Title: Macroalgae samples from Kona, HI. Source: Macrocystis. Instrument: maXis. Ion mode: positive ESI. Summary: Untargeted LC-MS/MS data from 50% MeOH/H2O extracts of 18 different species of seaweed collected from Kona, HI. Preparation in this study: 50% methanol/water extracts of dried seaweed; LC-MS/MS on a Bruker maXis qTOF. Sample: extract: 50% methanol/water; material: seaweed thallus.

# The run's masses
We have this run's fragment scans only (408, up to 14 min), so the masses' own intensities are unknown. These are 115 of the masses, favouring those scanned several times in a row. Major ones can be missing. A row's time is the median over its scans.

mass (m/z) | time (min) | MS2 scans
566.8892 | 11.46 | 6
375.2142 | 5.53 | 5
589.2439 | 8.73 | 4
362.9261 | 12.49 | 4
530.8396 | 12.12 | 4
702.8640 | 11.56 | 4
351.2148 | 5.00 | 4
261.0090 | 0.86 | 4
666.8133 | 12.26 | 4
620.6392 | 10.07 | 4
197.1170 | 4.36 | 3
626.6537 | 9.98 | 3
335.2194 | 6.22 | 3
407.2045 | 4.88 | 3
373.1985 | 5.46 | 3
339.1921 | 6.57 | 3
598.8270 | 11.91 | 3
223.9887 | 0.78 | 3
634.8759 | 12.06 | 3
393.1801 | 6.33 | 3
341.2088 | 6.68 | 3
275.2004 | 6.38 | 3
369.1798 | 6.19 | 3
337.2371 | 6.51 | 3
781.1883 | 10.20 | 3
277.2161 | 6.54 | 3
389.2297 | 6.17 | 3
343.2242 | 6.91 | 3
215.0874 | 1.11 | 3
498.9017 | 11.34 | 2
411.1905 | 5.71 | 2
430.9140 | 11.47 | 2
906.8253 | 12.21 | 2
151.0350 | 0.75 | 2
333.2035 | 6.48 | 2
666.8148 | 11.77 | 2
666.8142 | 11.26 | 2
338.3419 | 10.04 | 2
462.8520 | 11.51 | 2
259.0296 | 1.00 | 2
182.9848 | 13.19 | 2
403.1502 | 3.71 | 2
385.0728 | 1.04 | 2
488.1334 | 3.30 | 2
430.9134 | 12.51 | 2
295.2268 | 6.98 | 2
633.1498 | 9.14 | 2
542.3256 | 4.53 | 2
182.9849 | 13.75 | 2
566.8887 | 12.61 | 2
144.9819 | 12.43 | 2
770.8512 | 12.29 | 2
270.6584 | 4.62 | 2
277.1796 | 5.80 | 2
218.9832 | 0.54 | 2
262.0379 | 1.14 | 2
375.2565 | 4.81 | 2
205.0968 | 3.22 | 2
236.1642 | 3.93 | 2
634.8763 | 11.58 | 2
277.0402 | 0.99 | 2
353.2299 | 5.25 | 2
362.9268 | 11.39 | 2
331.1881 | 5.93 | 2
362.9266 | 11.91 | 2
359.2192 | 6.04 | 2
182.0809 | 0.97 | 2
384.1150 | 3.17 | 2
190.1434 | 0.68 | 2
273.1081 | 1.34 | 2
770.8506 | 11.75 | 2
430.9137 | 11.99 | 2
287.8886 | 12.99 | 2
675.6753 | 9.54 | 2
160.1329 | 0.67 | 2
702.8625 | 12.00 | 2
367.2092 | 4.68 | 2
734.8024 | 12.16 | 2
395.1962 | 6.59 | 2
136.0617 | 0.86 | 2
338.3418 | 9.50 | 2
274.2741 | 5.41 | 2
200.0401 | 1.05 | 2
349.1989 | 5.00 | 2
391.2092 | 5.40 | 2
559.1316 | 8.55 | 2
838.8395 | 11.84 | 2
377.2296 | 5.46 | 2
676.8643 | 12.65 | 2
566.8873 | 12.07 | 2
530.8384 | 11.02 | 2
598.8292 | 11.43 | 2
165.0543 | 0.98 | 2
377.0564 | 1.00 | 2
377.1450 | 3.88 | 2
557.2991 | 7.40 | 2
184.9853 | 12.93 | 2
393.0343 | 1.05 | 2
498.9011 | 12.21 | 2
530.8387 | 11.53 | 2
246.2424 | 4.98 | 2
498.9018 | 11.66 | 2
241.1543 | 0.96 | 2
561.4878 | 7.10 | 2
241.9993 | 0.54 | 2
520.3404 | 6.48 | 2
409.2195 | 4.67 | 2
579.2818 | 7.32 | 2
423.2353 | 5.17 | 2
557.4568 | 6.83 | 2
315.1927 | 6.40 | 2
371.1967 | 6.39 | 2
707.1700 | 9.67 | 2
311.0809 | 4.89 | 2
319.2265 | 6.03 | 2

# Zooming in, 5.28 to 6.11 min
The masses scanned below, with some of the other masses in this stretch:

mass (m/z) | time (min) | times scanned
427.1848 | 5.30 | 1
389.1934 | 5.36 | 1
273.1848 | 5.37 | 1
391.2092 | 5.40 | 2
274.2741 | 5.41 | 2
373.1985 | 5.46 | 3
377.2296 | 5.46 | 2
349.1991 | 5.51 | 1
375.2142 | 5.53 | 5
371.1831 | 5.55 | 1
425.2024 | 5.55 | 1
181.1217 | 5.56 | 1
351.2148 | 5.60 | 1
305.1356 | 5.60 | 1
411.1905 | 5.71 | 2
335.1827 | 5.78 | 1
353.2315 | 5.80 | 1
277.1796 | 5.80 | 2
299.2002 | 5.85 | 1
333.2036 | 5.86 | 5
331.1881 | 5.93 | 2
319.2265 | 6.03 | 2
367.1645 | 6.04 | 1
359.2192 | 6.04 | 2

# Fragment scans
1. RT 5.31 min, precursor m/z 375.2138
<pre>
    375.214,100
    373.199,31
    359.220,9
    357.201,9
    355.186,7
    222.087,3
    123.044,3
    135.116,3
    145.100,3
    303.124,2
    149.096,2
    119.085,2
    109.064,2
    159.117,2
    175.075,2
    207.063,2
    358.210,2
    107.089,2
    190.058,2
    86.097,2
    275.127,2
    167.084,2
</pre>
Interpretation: Ion C20H32NaO5+, likely [M+Na]+ of C20H32O5; structure open.

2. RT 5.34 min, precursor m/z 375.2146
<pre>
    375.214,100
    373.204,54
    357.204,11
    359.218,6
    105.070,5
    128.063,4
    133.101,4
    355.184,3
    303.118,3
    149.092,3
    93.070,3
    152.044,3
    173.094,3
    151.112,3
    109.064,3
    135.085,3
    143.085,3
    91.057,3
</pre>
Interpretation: Ion C20H32NaO5+, likely [M+Na]+ of C20H32O5; structure open.

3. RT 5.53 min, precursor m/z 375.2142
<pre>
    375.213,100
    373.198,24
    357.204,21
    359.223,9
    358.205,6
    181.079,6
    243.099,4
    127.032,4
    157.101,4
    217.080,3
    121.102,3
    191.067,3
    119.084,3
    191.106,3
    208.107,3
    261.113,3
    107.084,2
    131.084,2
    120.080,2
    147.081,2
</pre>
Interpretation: Ion C20H32NaO5+, likely [M+Na]+ of C20H32O5; structure open.

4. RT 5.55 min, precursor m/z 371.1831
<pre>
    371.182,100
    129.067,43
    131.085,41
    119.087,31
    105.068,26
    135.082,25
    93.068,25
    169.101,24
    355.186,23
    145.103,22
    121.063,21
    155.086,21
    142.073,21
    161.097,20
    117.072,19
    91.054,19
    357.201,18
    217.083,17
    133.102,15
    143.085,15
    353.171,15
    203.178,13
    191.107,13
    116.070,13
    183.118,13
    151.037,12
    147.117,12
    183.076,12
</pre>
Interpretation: The ion is C20H28NaO5+.
Fragment ions:
  371.182 = C20H28NaO5+ precursor
  353.171 = C20H26NaO4+ (loss of H2O)
  217.083 = C11H14NaO3+
  203.178 = C15H23+
  169.101 = C13H13+
  161.097 = C11H13O+
  155.086 = C12H11+
  151.037 = C6H8NaO3+
  147.117 = C11H15+
  143.085 = C11H11+
  133.102 = C10H13+
  131.085 = C10H11+
  91.054 = C7H7+

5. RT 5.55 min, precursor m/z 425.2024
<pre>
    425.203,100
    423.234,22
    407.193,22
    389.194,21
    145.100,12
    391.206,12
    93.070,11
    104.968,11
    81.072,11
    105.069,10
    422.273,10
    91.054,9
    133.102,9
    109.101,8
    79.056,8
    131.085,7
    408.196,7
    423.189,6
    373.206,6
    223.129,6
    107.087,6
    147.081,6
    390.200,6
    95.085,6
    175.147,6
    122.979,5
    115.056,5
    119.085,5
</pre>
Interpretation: Precursor loses H2O to 407.193. Fragments with one fitting formula: 131.085 C10H11+, 119.085 C9H11+, 109.101 C8H13+, 95.085 C7H11+, 91.054 C7H7+.

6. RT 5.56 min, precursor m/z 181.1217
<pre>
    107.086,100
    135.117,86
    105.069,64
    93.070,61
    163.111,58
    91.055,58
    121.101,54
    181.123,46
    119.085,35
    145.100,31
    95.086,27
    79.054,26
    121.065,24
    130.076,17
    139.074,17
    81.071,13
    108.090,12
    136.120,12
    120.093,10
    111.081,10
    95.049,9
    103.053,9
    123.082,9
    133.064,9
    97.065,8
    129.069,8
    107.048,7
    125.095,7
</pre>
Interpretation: [M+H]+ of C11H16O2; probably Dihydroactinidiolide, CC1(C)CCCC2(C)OC(=O)C=C12 or a near isomer. Class: Benzofurans.
Structure candidates for C11H16O2 [M+H]+, most likely first:
  Dihydroactinidiolide, CC1(C)CCCC2(C)OC(=O)C=C12 0.40
  not listed 0.60
Fragment ions:
  181.123 = C11H17O2+ precursor
  163.111 = C11H15O+ (loss of H2O)
  145.100 = C11H13+ (loss of 2 H2O)
  139.074 = C8H11O2+ (loss of C3H6)
  135.117 = C10H15+ (loss of CH2O2)
  133.064 = C9H9O+
  129.069 = C10H9+
  125.095 = C8H13O+ (loss of C3H4O)
  121.101 = C9H13+ (loss of C2H4O2)
  121.065 = C8H9O+ (loss of C3H8O)
  120.093 = C9H12+•
  119.085 = C9H11+ (loss of C2H6O2)
  111.081 = C7H11O+ (loss of C4H6O)
  107.086 = C8H11+ (loss of C3H6O2)
  107.048 = C7H7O+ (loss of C4H10O)
  105.069 = C8H9+ (loss of C3H8O2)
  97.065 = C6H9O+ (loss of C5H8O)
  95.086 = C7H11+ (loss of C4H6O2)
  95.049 = C6H7O+ (loss of C5H10O)
  93.070 = C7H9+ (loss of C4H8O2)
  91.055 = C7H7+ (loss of C4H10O2)
  79.054 = C6H7+

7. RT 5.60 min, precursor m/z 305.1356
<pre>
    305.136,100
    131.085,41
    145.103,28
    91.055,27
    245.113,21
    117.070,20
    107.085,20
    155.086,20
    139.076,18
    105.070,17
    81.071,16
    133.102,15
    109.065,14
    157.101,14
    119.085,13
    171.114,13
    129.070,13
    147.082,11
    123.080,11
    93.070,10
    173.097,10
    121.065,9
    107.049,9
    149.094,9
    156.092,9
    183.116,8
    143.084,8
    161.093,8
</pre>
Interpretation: Ion C15H22NaO5+, likely [M+Na]+ of C15H22O5; structure open.
Fragment ions:
  305.136 = C15H22NaO5+ precursor
  183.116 = C14H15+
  161.093 = C9H14NaO+
  157.101 = C12H13+
  155.086 = C12H11+
  149.094 = C8H14NaO+
  139.076 = C8H11O2+
  133.102 = C10H13+
  131.085 = C10H11+
  129.070 = C10H9+
  123.080 = C8H11O+
  121.065 = C8H9O+
  119.085 = C9H11+
  117.070 = C9H9+
  109.065 = C7H9O+
  107.085 = C8H11+
  107.049 = C7H7O+
  105.070 = C8H9+
  93.070 = C7H9+
  91.055 = C7H7+

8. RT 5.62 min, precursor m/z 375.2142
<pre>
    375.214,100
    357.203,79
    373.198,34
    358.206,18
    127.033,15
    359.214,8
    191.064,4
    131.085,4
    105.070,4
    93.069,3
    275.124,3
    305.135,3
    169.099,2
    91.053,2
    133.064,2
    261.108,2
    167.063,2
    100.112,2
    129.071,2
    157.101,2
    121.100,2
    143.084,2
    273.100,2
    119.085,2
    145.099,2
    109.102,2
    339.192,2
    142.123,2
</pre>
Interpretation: Ion C20H32NaO5+, likely [M+Na]+ of C20H32O5; structure open.
Structure candidates for C20H32O5 [M+Na]+, most likely first:
  Grayanotoxin II, C=C1C2CCC3C(O)C2(CC(O)C2(O)C1CC(O)C2(C)C)CC3(C)O 0.08
  CC(CO)C1CC2C3(C)CC4(O)OC(C5C3CCC5(C)O)C2(O)C14C 0.07
  PGI2, CCCCCC(O)C=CC1C(O)CC2OC(=CCCCC(=O)O)CC21 0.06
  Leucothol B, C=C1C2CC(O)C(C)(C)C(O)C2(O)CC23CC(C)(O)C(CCC12)C3O 0.06
  not listed 0.73
Fragment ions:
  375.214 = C20H32NaO5+ precursor
  357.203 = C20H30NaO4+ (loss of H2O)
  131.085 = C10H11+
  105.070 = C8H9+

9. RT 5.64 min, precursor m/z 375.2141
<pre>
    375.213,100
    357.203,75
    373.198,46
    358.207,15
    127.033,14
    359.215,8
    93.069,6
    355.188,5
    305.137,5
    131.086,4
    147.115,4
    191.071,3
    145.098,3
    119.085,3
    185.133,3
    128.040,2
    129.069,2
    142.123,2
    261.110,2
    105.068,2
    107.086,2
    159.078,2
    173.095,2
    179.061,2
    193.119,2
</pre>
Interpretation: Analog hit: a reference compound | CC(CCC(=O)O)C1CCC2(O)C3C(O)CC4CC(O)CCC4(C)C3CCC12C | [M+Na]+ | delta -56.0626 | -C4H8. Formula C20H32O5, [M+Na]+. The scaffold is a hypothesis.
Fragment ions:
  375.213 = C20H32NaO5+ precursor
  357.203 = C20H30NaO4+ (loss of H2O)
  193.119 = C10H18NaO2+
  185.133 = C14H17+
  131.086 = C10H11+
  129.069 = C10H9+
  119.085 = C9H11+

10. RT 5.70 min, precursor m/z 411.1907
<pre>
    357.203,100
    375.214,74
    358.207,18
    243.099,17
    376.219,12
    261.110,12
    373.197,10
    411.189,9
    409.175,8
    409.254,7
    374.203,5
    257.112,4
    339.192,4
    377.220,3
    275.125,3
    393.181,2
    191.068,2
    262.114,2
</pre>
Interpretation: Ion C20H33ClNaO5+, likely [M+Na]+ of C20H33ClO5; structure open.
Fragment ions:
  411.189 = C20H33ClNaO5+ precursor
  375.214 = C20H32NaO5+ (loss of HCl)
  261.110 = C13H18NaO4+
  243.099 = C9H20ClO5+

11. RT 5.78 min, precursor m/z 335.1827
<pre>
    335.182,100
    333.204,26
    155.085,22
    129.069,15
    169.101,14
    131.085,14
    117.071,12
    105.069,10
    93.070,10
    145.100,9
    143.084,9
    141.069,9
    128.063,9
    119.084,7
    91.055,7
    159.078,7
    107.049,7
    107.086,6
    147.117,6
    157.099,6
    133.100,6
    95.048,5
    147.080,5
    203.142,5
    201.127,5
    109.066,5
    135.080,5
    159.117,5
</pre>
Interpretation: Best ion formula, uncertain: C17H28NaO5+.
Fragment ions:
  335.182 = C17H28NaO5+ precursor
  201.127 = C14H17O+
  169.101 = C13H13+
  159.117 = C12H15+
  159.078 = C9H12NaO+
  155.085 = C12H11+
  147.117 = C11H15+
  147.080 = C10H11O+
  141.069 = C11H9+
  135.080 = C9H11O+
  131.085 = C10H11+
  119.084 = C9H11+
  117.071 = C9H9+
  107.086 = C8H11+
  107.049 = C7H7O+
  105.069 = C8H9+
  95.048 = C6H7O+
  93.070 = C7H9+
  91.055 = C7H7+

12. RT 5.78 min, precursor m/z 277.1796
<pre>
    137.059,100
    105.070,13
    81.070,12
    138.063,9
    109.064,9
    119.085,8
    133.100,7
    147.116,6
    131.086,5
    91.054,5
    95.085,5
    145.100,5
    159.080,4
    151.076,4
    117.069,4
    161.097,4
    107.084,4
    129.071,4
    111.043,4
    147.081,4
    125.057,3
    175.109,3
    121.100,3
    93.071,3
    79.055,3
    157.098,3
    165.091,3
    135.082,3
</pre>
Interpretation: The ion is C17H25O3+.
Fragment ions:
  159.080 = C11H11O+
  151.076 = C9H11O2+
  147.116 = C11H15+
  145.100 = C11H13+
  137.059 = C8H9O2+
  131.086 = C10H11+
  119.085 = C9H11+
  117.069 = C9H9+
  109.064 = C7H9O+
  105.070 = C8H9+
  95.085 = C7H11+
  91.054 = C7H7+
  81.070 = C6H9+

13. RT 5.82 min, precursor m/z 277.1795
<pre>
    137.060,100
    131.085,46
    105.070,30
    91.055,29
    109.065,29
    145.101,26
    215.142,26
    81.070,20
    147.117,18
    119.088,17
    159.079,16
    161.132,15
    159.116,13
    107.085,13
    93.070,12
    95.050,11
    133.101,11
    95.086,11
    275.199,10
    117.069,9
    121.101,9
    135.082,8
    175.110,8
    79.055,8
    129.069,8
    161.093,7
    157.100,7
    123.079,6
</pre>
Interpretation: Likely shogaol, CCCCCC=CC(=O)CCc1ccc(O)c(OC)c1 (C17H24O3, [M+H]+).
Structure candidates for C17H24O3 [M+H]+, most likely first:
  shogaol, CCCCCC=CC(=O)CCc1ccc(O)c(OC)c1 0.71
  not listed 0.29
Fragment ions:
  215.142 = C15H19O+ (loss of C2H6O2)
  161.132 = C12H17+
  147.117 = C11H15+
  145.101 = C11H13+
  137.060 = C8H9O2+ from *Cc1ccc(O)c(OC)c1
  133.101 = C10H13+
  131.085 = C10H11+
  129.069 = C10H9+
  121.101 = C9H13+
  117.069 = C9H9+
  109.065 = C7H9O+
  107.085 = C8H11+
  105.070 = C8H9+
  95.086 = C7H11+
  95.050 = C6H7O+
  93.070 = C7H9+
  91.055 = C7H7+ benzyl/tropylium
  81.070 = C6H9+
  79.055 = C6H7+

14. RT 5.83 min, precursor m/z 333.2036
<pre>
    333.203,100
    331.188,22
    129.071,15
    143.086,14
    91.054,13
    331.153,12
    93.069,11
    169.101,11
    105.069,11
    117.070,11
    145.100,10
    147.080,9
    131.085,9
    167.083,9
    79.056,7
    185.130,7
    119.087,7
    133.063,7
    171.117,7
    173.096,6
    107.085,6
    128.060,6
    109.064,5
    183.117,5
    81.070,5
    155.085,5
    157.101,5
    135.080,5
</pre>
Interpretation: Best ion formula, uncertain: C18H30NaO4+.
Fragment ions:
  333.203 = C18H30NaO4+ precursor
  183.117 = C14H15+
  173.096 = C12H13O+
  171.117 = C13H15+
  169.101 = C13H13+
  157.101 = C12H13+
  155.085 = C12H11+
  147.080 = C10H11O+
  143.086 = C11H11+
  135.080 = C9H11O+
  133.063 = C7H10NaO+
  131.085 = C10H11+
  117.070 = C9H9+
  109.064 = C7H9O+
  107.085 = C8H11+
  105.069 = C8H9+
  93.069 = C7H9+
  91.054 = C7H7+
  81.070 = C6H9+

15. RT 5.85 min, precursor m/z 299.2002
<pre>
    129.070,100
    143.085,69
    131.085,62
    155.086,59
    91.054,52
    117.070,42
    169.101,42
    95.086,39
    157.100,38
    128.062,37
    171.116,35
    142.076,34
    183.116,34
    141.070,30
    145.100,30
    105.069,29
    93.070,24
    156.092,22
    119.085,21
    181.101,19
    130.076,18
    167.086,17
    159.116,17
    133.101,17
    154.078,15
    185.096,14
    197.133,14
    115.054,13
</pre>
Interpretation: The ion is C20H27O2+.
Fragment ions:
  197.133 = C15H17+
  185.096 = C13H13O+
  183.116 = C14H15+
  181.101 = C14H13+
  171.116 = C13H15+
  169.101 = C13H13+
  167.086 = C13H11+
  159.116 = C12H15+
  157.100 = C12H13+
  156.092 = C12H12+•
  155.086 = C12H11+
  154.078 = C12H10+•
  143.085 = C11H11+
  141.070 = C11H9+
  133.101 = C10H13+
  131.085 = C10H11+
  129.070 = C10H9+
  128.062 = C10H8+•
  119.085 = C9H11+
  117.070 = C9H9+
  115.054 = C9H7+
  105.069 = C8H9+
  95.086 = C7H11+
  93.070 = C7H9+
  91.054 = C7H7+

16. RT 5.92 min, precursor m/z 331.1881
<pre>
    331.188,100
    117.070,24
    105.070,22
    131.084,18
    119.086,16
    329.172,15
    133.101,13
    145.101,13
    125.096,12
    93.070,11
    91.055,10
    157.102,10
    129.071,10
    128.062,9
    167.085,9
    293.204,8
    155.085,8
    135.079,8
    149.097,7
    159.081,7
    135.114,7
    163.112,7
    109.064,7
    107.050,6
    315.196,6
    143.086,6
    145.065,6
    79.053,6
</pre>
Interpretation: Best ion formula, uncertain: C18H28NaO4+.
Fragment ions:
  331.188 = C18H28NaO4+ precursor
  167.085 = C13H11+
  163.112 = C11H15O+
  159.081 = C11H11O+
  155.085 = C12H11+
  145.101 = C11H13+
  145.065 = C10H9O+
  135.079 = C9H11O+
  133.101 = C10H13+
  129.071 = C10H9+
  128.062 = C10H8+•
  125.096 = C8H13O+
  117.070 = C9H9+
  109.064 = C7H9O+
  107.050 = C7H7O+
  105.070 = C8H9+
  93.070 = C7H9+
  91.055 = C7H7+
  79.053 = C6H7+

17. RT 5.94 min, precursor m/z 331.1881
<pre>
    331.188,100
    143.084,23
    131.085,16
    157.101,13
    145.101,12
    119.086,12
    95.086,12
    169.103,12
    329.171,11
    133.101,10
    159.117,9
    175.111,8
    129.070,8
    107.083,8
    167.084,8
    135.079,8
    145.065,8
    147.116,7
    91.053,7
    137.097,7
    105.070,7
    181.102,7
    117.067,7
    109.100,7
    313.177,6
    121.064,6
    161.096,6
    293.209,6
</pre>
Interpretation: Best ion formula, uncertain: C18H28NaO4+.
Fragment ions:
  331.188 = C18H28NaO4+ precursor
  313.177 = C18H26NaO3+ (loss of H2O)
  181.102 = C14H13+
  175.111 = C12H15O+
  161.096 = C11H13O+
  159.117 = C12H15+
  157.101 = C12H13+
  145.101 = C11H13+
  145.065 = C10H9O+
  143.084 = C11H11+
  135.079 = C7H12NaO+
  133.101 = C10H13+
  131.085 = C10H11+
  129.070 = C10H9+
  121.064 = C8H9O+
  119.086 = C9H11+
  109.100 = C8H13+
  105.070 = C8H9+
  95.086 = C7H11+
  91.053 = C7H7+

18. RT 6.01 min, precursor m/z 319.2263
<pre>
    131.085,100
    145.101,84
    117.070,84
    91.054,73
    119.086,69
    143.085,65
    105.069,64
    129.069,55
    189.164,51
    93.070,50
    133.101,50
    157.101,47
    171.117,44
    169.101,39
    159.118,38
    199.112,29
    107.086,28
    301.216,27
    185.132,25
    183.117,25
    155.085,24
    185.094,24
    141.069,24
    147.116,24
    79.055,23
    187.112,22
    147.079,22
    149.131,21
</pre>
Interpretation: The ion is C20H31O3+.
Fragment ions:
  301.216 = C20H29O2+ (loss of H2O)
  189.164 = C14H21+
  187.112 = C13H15O+
  185.132 = C14H17+
  171.117 = C13H15+
  169.101 = C13H13+
  157.101 = C12H13+
  155.085 = C12H11+
  147.116 = C11H15+
  145.101 = C11H13+
  143.085 = C11H11+
  141.069 = C11H9+
  133.101 = C10H13+
  131.085 = C10H11+
  129.069 = C10H9+
  119.086 = C9H11+
  117.070 = C9H9+
  105.069 = C8H9+
  93.070 = C7H9+
  91.054 = C7H7+
  79.055 = C6H7+

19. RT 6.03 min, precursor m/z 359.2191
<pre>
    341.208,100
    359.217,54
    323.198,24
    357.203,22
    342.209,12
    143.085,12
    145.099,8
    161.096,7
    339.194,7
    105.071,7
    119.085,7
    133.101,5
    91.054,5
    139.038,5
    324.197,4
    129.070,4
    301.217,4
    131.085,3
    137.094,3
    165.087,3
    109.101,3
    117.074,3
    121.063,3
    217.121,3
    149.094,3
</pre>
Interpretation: [M+Na]+ of C20H32O4. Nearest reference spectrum 12-hydroxy-10-(hydroxymethyl)-6-methyl-2-(4-methylpent-3-enyl)dodeca-2,6,10-trienoic acid, CC(C)=CCCC(=CCCC(C)=CCCC(=CCO)CO)C(=O)O; the fit is partial, so an isomer is as likely. Class: Lipids and lipid-like molecules > Prenol lipids.
Fragment ions:
  359.217 = C20H32NaO4+ precursor
  341.208 = C20H30NaO3+ (loss of H2O)
  119.085 = C9H11+
  91.054 = C7H7+

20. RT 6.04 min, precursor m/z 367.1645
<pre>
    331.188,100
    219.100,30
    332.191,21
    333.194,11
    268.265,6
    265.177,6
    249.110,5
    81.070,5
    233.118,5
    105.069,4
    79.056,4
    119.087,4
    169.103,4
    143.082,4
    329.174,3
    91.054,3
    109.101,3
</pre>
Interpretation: Precursor loses HCl to 331.188. Fragments with one fitting formula: 81.070 C6H9+.

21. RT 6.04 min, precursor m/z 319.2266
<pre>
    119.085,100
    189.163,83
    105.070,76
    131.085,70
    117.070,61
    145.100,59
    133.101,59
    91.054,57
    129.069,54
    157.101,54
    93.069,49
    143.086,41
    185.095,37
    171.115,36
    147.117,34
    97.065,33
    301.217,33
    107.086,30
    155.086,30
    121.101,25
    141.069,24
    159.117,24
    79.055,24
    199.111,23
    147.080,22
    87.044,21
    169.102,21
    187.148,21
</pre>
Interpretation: Ion C20H31O3+, likely [M+H]+ of C20H30O3; structure open.
Fragment ions:
  301.217 = C20H29O2+ (loss of H2O)
  189.163 = C14H21+
  187.148 = C14H19+
  169.102 = C13H13+
  159.117 = C12H15+
  157.101 = C12H13+
  155.086 = C12H11+
  147.117 = C11H15+
  147.080 = C10H11O+
  143.086 = C11H11+
  141.069 = C11H9+
  133.101 = C10H13+
  131.085 = C10H11+
  121.101 = C9H13+
  119.085 = C9H11+
  117.070 = C9H9+
  107.086 = C8H11+
  105.070 = C8H9+
  97.065 = C6H9O+
  93.069 = C7H9+
  91.054 = C7H7+
  87.044 = C4H7O2+
  79.055 = C6H7+

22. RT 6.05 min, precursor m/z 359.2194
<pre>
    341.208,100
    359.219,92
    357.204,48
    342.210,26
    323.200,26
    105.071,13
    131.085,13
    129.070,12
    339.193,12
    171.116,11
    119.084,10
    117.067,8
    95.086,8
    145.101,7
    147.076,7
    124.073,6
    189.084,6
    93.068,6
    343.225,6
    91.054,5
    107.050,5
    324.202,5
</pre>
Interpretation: The ion is C20H32NaO4+.
Fragment ions:
  359.219 = C20H32NaO4+ precursor
  341.208 = C20H30NaO3+ (loss of H2O)
  171.116 = C13H15+
  145.101 = C11H13+
  131.085 = C10H11+
  129.070 = C10H9+
  107.050 = C7H7O+
  95.086 = C7H11+
  91.054 = C7H7+

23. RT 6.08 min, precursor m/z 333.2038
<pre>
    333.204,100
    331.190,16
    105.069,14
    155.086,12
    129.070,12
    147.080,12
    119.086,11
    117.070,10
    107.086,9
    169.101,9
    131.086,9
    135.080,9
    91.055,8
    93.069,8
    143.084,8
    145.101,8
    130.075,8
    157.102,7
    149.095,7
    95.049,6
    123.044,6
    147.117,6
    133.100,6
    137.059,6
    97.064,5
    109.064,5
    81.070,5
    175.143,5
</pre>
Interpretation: Best ion formula, uncertain: C18H30NaO4+.
Fragment ions:
  333.204 = C18H30NaO4+ precursor
  169.101 = C13H13+
  155.086 = C12H11+
  147.117 = C11H15+
  147.080 = C10H11O+
  145.101 = C11H13+
  137.059 = C8H9O2+
  135.080 = C9H11O+
  133.100 = C10H13+
  131.086 = C10H11+
  129.070 = C10H9+
  123.044 = C7H7O2+
  119.086 = C9H11+
  117.070 = C9H9+
  109.064 = C7H9O+
  107.086 = C8H11+
  105.069 = C8H9+
  97.064 = C6H9O+
  95.049 = C6H7O+
  93.069 = C7H9+
  81.070 = C6H9+

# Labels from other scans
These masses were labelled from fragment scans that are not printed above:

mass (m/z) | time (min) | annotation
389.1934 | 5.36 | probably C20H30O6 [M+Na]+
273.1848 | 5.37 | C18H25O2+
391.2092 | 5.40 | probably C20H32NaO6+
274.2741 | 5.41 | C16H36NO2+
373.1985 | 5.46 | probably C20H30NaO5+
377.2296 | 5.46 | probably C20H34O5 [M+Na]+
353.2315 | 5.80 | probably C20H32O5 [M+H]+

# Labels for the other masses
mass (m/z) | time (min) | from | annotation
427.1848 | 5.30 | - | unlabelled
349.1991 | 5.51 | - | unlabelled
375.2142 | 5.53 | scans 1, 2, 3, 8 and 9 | probably C20H32O5 [M+Na]+
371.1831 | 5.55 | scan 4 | C20H28NaO5+
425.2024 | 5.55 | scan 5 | unlabelled
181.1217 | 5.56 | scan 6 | likely Dihydroactinidiolide or an isomer, C11H16O2 [M+H]+
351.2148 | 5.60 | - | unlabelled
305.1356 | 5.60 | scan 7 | probably C15H22O5 [M+Na]+
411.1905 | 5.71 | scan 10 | probably C20H33ClO5 [M+Na]+
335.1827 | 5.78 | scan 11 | tentatively C17H28NaO5+
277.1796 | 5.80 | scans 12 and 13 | likely shogaol, C17H24O3 [M+H]+
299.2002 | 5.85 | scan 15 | C20H27O2+
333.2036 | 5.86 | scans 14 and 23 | tentatively C18H30NaO4+
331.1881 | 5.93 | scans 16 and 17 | tentatively C18H28NaO4+
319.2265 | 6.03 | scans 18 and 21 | probably C20H30O3 [M+H]+
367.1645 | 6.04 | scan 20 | unlabelled
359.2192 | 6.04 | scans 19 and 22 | tentatively 12-hydroxy-10-(hydroxymethyl)-6-methyl-2-(4-methylpent-3-enyl)dodeca-2,6,10-trienoic acid or an isomer, C20H32O4 [M+Na]+